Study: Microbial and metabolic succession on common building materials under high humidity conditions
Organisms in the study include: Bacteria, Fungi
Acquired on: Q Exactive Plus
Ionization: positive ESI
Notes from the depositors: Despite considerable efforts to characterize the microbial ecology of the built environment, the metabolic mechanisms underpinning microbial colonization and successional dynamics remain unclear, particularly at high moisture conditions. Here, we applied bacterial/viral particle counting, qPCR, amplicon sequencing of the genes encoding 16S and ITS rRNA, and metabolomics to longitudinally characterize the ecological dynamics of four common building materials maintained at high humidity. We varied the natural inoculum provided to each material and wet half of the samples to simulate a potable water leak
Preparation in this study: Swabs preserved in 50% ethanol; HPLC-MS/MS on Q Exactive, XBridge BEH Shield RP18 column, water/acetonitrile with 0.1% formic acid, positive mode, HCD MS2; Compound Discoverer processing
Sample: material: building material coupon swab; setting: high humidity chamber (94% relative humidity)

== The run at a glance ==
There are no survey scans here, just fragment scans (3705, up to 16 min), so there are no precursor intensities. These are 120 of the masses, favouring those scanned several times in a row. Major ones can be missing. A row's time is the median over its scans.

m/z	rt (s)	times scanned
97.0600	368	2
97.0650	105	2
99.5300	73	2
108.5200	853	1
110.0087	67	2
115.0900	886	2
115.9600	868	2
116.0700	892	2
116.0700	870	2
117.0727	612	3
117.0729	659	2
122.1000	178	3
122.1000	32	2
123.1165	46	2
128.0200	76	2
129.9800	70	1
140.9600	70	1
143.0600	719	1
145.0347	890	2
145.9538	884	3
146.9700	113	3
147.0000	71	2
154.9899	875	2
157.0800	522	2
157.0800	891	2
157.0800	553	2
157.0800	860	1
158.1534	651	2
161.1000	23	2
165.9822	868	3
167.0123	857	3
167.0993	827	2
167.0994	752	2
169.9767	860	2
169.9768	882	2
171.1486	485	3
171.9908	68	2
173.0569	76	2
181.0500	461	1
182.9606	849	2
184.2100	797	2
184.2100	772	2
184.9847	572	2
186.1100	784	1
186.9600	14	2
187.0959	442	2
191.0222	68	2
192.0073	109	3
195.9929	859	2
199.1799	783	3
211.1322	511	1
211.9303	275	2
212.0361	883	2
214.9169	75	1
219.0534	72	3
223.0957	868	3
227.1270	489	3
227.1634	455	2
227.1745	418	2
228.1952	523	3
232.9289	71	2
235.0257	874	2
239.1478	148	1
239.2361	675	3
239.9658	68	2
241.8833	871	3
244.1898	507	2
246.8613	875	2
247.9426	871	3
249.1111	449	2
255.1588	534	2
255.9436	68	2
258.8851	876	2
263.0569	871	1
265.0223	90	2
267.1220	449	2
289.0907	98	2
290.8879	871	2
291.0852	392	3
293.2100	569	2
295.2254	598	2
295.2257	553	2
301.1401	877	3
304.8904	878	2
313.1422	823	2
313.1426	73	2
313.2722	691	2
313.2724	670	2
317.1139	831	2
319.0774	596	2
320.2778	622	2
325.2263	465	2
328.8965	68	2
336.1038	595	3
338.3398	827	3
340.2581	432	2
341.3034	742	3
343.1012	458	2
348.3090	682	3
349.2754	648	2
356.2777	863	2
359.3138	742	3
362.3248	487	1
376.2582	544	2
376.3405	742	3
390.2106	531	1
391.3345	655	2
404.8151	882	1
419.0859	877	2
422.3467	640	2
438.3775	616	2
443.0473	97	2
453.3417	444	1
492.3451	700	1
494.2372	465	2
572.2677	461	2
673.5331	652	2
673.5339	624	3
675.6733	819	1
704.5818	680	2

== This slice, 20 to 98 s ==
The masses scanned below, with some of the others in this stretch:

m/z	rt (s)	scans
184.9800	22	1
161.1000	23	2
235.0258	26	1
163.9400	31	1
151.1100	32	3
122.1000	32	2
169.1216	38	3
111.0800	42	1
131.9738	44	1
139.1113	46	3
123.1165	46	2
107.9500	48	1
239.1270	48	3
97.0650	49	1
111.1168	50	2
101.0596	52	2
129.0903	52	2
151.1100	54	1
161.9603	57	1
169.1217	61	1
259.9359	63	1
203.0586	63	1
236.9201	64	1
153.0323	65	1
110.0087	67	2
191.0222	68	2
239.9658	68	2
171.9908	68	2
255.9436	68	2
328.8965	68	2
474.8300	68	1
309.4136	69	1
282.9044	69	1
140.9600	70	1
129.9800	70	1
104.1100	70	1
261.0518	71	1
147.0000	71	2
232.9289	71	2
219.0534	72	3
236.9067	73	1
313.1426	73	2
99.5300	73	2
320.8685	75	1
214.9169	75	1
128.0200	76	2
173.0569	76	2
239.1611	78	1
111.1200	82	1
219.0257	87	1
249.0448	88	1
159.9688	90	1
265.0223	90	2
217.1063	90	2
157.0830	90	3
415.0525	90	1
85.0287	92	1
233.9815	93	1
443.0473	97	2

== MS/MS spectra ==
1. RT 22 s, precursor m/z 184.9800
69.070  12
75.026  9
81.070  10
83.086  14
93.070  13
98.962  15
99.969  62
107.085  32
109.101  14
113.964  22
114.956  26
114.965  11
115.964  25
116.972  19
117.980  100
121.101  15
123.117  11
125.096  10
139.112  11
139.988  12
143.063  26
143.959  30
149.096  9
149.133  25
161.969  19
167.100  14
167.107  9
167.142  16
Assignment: Formula: undetermined. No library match.

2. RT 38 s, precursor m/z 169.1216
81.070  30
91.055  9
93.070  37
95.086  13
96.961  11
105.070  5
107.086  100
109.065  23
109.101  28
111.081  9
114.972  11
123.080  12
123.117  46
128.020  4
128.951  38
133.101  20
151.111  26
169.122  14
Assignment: Likely formula C10H16O2 ([M+H]+, ion C10H17O2+).
Peak assignments:
- m/z 81.070 C6H9+ (C4H8O2 lost)
- m/z 91.055 C7H7+
- m/z 93.070 C7H9+ (C3H8O2 lost)
- m/z 95.086 C7H11+ (C3H6O2 lost)
- m/z 105.070 C8H9+
- m/z 107.086 C8H11+ (C2H6O2 lost)
- m/z 109.065 C7H9O+ (C3H8O lost)
- m/z 109.101 C8H13+ (C2H4O2 lost)
- m/z 111.081 C7H11O+ (C3H6O lost)
- m/z 123.080 C8H11O+ (C2H6O lost)
- m/z 123.117 C9H15+ (CH2O2 lost)
- m/z 133.101 C10H13+ (2 H2O lost)
- m/z 151.111 C10H15O+ (H2O lost)
- m/z 169.122 C10H17O2+ precursor

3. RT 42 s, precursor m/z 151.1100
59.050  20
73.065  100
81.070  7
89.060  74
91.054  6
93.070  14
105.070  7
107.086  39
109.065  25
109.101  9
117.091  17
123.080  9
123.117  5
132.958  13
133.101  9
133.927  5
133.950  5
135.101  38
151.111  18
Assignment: Composition C10H15O+; not identified further.
Peak assignments:
- m/z 59.050 C3H7O+ (C7H8 lost)
- m/z 73.065 C4H9O+ (C6H6 lost)
- m/z 81.070 C6H9+ (C4H6O lost)
- m/z 91.054 C7H7+ (C3H8O lost)
- m/z 93.070 C7H9+ (C3H6O lost)
- m/z 105.070 C8H9+ (C2H6O lost)
- m/z 107.086 C8H11+ (C2H4O lost)
- m/z 109.065 C7H9O+ (C3H6 lost)
- m/z 109.101 C8H13+ (C2H2O lost)
- m/z 123.080 C8H11O+ (C2H4 lost)
- m/z 123.117 C9H15+ (CO lost)
- m/z 133.101 C10H13+ (H2O lost)
- m/z 151.111 C10H15O+ precursor

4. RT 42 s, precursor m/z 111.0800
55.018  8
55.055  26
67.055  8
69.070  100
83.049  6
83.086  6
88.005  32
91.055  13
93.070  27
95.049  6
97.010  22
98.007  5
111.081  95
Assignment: Composition C7H11O+; not identified further.
Peak assignments:
- m/z 55.018 C3H3O+ (C4H8 lost)
- m/z 55.055 C4H7+ (C3H4O lost)
- m/z 67.055 C5H7+ (C2H4O lost)
- m/z 69.070 C5H9+ (C2H2O lost)
- m/z 83.049 C5H7O+ (C2H4 lost)
- m/z 83.086 C6H11+ (CO lost)
- m/z 93.070 C7H9+ (H2O lost)
- m/z 95.049 C6H7O+ (CH4 lost)
- m/z 111.081 C7H11O+ precursor

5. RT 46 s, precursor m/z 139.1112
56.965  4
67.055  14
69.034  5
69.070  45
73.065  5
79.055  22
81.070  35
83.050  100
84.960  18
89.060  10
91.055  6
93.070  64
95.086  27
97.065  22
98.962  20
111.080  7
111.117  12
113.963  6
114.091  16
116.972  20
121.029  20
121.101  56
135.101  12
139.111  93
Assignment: Composition C9H15O+; not identified further.
Candidates for C9H14O [M+H]+, with the chance of each:
- 9% 2,4-Nonadienal, CCCCC=CC=CC=O
- 9% Isophorone, CC1=CC(=O)CC(C)(C)C1
- 4% CC(C)C1C=CC(=O)CC1
- 78% something else
Peak assignments:
- m/z 67.055 C5H7+ (C4H8O lost)
- m/z 69.034 C4H5O+ (C5H10 lost)
- m/z 69.070 C5H9+ (C4H6O lost)
- m/z 73.065 C4H9O+ (C5H6 lost)
- m/z 79.055 C6H7+ (C3H8O lost)
- m/z 81.070 C6H9+ (C3H6O lost)
- m/z 83.050 C5H7O+ (C4H8 lost)
- m/z 91.055 C7H7+
- m/z 93.070 C7H9+ (C2H6O lost)
- m/z 95.086 C7H11+ (C2H4O lost)
- m/z 97.065 C6H9O+ (C3H6 lost)
- m/z 111.080 C7H11O+ (C2H4 lost)
- m/z 111.117 C8H15+ (CO lost)
- m/z 121.101 C9H13+ (H2O lost)
- m/z 139.111 C9H15O+ precursor

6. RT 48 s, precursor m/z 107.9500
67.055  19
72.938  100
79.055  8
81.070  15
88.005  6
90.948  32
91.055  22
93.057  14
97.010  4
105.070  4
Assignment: Probably not a sample metabolite as such: iron adduct ion, FeH4O3+.

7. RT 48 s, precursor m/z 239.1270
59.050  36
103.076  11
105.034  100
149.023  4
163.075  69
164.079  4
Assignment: Likely formula C13H18O4 ([M+H]+, ion C13H19O4+).
Candidates for C13H18O4 [M+H]+, with the chance of each:
- 14% 2-[2-(2-methoxyethoxy)ethoxy]-1-phenylethanone, COCCOCCOCC(=O)c1ccccc1
- 9% 1-(2-hydroxypropoxy)propan-2-yl benzoate, CC(O)COCC(C)OC(=O)c1ccccc1
- 77% something else
Peak assignments:
- m/z 59.050 C3H7O+
- m/z 103.076 C5H11O2+
- m/z 105.034 C7H5O+
- m/z 163.075 C10H11O2+ (C3H8O2 lost)

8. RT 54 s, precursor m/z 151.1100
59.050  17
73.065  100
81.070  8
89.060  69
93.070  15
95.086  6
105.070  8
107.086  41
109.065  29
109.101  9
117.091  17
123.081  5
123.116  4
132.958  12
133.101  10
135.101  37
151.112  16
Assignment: Composition C10H15O+; not identified further.
Peak assignments:
- m/z 59.050 C3H7O+ (C7H8 lost)
- m/z 73.065 C4H9O+ (C6H6 lost)
- m/z 81.070 C6H9+ (C4H6O lost)
- m/z 93.070 C7H9+ (C3H6O lost)
- m/z 95.086 C7H11+ (C3H4O lost)
- m/z 105.070 C8H9+ (C2H6O lost)
- m/z 107.086 C8H11+ (C2H4O lost)
- m/z 109.065 C7H9O+ (C3H6 lost)
- m/z 109.101 C8H13+ (C2H2O lost)
- m/z 123.081 C8H11O+ (C2H4 lost)
- m/z 123.116 C9H15+ (CO lost)
- m/z 133.101 C10H13+ (H2O lost)
- m/z 151.112 C10H15O+ precursor

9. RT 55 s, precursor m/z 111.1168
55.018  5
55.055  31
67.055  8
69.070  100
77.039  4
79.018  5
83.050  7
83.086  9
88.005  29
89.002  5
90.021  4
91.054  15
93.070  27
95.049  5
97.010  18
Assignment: Composition C8H15+; not identified further.
Peak assignments:
- m/z 55.055 C4H7+ (C4H8 lost)
- m/z 67.055 C5H7+ (C3H8 lost)
- m/z 69.070 C5H9+ (C3H6 lost)
- m/z 83.086 C6H11+ (C2H4 lost)

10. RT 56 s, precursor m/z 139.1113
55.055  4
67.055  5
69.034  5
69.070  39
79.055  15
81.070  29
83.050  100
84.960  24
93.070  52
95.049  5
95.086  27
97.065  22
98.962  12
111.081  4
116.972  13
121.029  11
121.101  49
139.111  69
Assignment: Composition C9H15O+; not identified further.
Candidates for C9H14O [M+H]+, with the chance of each:
- 9% 2,4-Nonadienal, CCCCC=CC=CC=O
- 9% Isophorone, CC1=CC(=O)CC(C)(C)C1
- 4% CC(C)C1C=CC(=O)CC1
- 78% something else
Peak assignments:
- m/z 55.055 C4H7+ (C5H8O lost)
- m/z 67.055 C5H7+ (C4H8O lost)
- m/z 69.034 C4H5O+ (C5H10 lost)
- m/z 69.070 C5H9+ (C4H6O lost)
- m/z 79.055 C6H7+ (C3H8O lost)
- m/z 81.070 C6H9+ (C3H6O lost)
- m/z 83.050 C5H7O+ (C4H8 lost)
- m/z 93.070 C7H9+ (C2H6O lost)
- m/z 95.049 C6H7O+ (C3H8 lost)
- m/z 95.086 C7H11+ (C2H4O lost)
- m/z 97.065 C6H9O+ (C3H6 lost)
- m/z 111.081 C7H11O+ (C2H4 lost)
- m/z 121.101 C9H13+ (H2O lost)
- m/z 139.111 C9H15O+ precursor

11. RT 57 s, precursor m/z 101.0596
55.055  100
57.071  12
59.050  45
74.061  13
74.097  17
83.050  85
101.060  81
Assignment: Composition C5H9O2+; not identified further. May be an in-source fragment.
Peak assignments:
- m/z 55.055 C4H7+ (CH2O2 lost)
- m/z 57.071 C4H9+ (CO2 lost)
- m/z 59.050 C3H7O+ (C2H2O lost)
- m/z 83.050 C5H7O+ (H2O lost)
- m/z 101.060 C5H9O2+ precursor

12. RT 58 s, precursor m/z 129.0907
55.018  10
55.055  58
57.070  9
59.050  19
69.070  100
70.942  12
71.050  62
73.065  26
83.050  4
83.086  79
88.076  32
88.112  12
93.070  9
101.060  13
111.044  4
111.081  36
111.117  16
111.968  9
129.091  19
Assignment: Likely formula C7H12O2 ([M+H]+, ion C7H13O2+).
Peak assignments:
- m/z 55.018 C3H3O+ (C4H10O lost)
- m/z 55.055 C4H7+ (C3H6O2 lost)
- m/z 57.070 C4H9+ (C3H4O2 lost)
- m/z 59.050 C3H7O+ (C4H6O lost)
- m/z 69.070 C5H9+ (C2H4O2 lost)
- m/z 71.050 C4H7O+ (C3H6O lost)
- m/z 73.065 C4H9O+ (C3H4O lost)
- m/z 83.050 C5H7O+ (C2H6O lost)
- m/z 83.086 C6H11+ (CH2O2 lost)
- m/z 93.070 C7H9+ (2 H2O lost)
- m/z 101.060 C5H9O2+ (C2H4 lost)
- m/z 111.081 C7H11O+ (H2O lost)
- m/z 129.091 C7H13O2+ precursor

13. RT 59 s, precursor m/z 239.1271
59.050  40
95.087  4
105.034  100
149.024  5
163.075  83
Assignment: Likely formula C13H18O4 ([M+H]+, ion C13H19O4+).
Candidates for C13H18O4 [M+H]+, with the chance of each:
- 14% 2-[2-(2-methoxyethoxy)ethoxy]-1-phenylethanone, COCCOCCOCC(=O)c1ccccc1
- 9% 1-(2-hydroxypropoxy)propan-2-yl benzoate, CC(O)COCC(C)OC(=O)c1ccccc1
- 77% something else
Peak assignments:
- m/z 59.050 C3H7O+
- m/z 95.087 C7H11+
- m/z 105.034 C7H5O+
- m/z 163.075 C10H11O2+ (C3H8O2 lost)

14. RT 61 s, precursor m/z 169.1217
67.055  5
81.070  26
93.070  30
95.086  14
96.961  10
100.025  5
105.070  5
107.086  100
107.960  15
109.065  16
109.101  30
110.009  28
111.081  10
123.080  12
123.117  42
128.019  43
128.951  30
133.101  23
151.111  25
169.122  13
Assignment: Likely formula C10H16O2 ([M+H]+, ion C10H17O2+).
Peak assignments:
- m/z 67.055 C5H7+
- m/z 81.070 C6H9+ (C4H8O2 lost)
- m/z 93.070 C7H9+ (C3H8O2 lost)
- m/z 95.086 C7H11+ (C3H6O2 lost)
- m/z 105.070 C8H9+
- m/z 107.086 C8H11+ (C2H6O2 lost)
- m/z 109.065 C7H9O+ (C3H8O lost)
- m/z 109.101 C8H13+ (C2H4O2 lost)
- m/z 111.081 C7H11O+ (C3H6O lost)
- m/z 123.080 C8H11O+ (C2H6O lost)
- m/z 123.117 C9H15+ (CH2O2 lost)
- m/z 133.101 C10H13+ (2 H2O lost)
- m/z 151.111 C10H15O+ (H2O lost)
- m/z 169.122 C10H17O2+ precursor

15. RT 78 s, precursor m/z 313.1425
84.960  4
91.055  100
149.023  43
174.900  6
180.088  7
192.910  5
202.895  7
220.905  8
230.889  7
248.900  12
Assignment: [M+H]+ of C19H20O4: Benzyl butyl phthalate, CCCCOC(=O)c1ccccc1C(=O)OCc1ccccc1, or an isomer much like it. Likely class: Benzene and substituted derivatives.
Candidates for C19H20O4 [M+H]+, with the chance of each:
- 47% Benzyl butyl phthalate, CCCCOC(=O)c1ccccc1C(=O)OCc1ccccc1
- 53% something else
Peak assignments:
- m/z 91.055 C7H7+
- m/z 149.023 C8H5O3+

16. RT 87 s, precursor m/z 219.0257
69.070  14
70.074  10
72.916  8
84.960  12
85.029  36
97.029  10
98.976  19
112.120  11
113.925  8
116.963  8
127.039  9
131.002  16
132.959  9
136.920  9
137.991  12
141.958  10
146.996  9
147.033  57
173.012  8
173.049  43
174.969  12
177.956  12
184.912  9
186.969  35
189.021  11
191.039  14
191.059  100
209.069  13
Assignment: Tentative composition C6H12KO6+. A better scan would help confirm this. Much of the strong signal is not assigned to this ion.

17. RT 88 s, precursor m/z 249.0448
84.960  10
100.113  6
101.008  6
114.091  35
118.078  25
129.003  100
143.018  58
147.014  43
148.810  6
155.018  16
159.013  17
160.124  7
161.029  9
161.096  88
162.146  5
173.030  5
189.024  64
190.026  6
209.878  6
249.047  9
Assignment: Precursor loses C2H4O2 to 189.024. Formula: undetermined. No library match.

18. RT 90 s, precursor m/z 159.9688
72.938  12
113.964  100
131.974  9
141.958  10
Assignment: Reads as inorganic or metal-containing ion.

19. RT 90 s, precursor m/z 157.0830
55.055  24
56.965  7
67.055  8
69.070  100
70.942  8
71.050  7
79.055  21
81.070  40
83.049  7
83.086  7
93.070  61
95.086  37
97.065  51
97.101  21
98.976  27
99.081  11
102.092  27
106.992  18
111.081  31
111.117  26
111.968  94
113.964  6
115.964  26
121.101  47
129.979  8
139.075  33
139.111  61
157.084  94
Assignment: Tentative composition C6H14NaO3+. A better scan would help confirm this. Much of the strong signal is not assigned to this ion.

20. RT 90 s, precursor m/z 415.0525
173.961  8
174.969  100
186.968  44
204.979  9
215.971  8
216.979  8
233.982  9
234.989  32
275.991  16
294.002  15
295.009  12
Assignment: Reads as inorganic or metal-containing ion.

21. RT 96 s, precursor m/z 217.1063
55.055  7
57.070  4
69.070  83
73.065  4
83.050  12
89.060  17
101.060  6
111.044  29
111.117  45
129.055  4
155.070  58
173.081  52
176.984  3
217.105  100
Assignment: Ranked ion formulas (unconfirmed): C10H17O5+, score 0.87. Assuming C10H17O5+: fragments: 173.081 C8H13O4+, 155.070 C8H11O3+, 129.055 C6H9O3+, 111.117 C8H15+, 111.044 C6H7O2+, 101.060 C5H9O2+, 89.060 C4H9O2+, 83.050 C5H7O+, 73.065 C4H9O+, 69.070 C5H9+, 57.070 C4H9+, 55.055 C4H7+. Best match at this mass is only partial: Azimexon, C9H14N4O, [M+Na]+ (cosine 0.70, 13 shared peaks).

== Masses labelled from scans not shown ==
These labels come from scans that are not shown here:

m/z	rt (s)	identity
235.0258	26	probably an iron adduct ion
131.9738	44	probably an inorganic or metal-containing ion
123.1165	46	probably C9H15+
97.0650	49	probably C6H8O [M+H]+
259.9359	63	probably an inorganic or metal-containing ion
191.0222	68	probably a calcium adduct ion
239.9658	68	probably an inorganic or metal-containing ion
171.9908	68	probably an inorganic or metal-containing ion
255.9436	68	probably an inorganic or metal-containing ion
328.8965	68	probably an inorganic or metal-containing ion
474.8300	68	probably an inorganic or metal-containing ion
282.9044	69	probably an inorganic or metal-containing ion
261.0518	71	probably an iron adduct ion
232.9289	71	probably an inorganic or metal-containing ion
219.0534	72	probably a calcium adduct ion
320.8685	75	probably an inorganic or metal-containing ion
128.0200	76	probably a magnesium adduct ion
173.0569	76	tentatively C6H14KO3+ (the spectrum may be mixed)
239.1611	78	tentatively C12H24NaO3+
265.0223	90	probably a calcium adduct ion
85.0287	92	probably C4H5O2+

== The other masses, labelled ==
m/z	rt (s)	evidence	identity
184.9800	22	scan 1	no label
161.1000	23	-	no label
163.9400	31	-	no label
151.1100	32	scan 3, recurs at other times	C10H15O+ (perhaps background, or a peak's tail)
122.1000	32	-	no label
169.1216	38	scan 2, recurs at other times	probably C10H16O2 [M+H]+ (perhaps background, or a peak's tail)
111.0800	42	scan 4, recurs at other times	C7H11O+ (perhaps background, or a peak's tail)
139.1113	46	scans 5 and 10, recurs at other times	C9H15O+ (perhaps background, or a peak's tail)
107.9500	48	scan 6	probably an iron adduct ion
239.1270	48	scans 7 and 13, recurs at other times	probably C13H18O4 [M+H]+ (perhaps background, or a peak's tail)
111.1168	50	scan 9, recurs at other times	C8H15+ (perhaps background, or a peak's tail)
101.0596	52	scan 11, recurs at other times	C5H9O2+ (perhaps background, or a peak's tail)
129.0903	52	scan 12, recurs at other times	probably C7H12O2 [M+H]+ (perhaps background, or a peak's tail)
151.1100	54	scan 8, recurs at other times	C10H15O+ (perhaps background, or a peak's tail)
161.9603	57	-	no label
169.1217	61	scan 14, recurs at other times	probably C10H16O2 [M+H]+ (perhaps background, or a peak's tail)
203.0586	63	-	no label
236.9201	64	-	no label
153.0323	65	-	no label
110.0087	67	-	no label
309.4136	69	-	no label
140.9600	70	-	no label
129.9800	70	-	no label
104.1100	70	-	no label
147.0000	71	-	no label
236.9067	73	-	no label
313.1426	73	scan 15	Benzyl butyl phthalate or an isomer, C19H20O4 [M+H]+, usually a lab contaminant
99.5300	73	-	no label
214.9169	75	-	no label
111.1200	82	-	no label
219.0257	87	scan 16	tentatively C6H12KO6+ (the spectrum may be mixed)
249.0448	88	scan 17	no label
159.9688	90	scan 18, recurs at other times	probably an inorganic or metal-containing ion (perhaps background, or a peak's tail)
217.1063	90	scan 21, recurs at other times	no label (perhaps background, or a peak's tail)
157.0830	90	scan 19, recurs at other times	tentatively C6H14NaO3+ (the spectrum may be mixed) (perhaps background, or a peak's tail)
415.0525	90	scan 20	probably an inorganic or metal-containing ion
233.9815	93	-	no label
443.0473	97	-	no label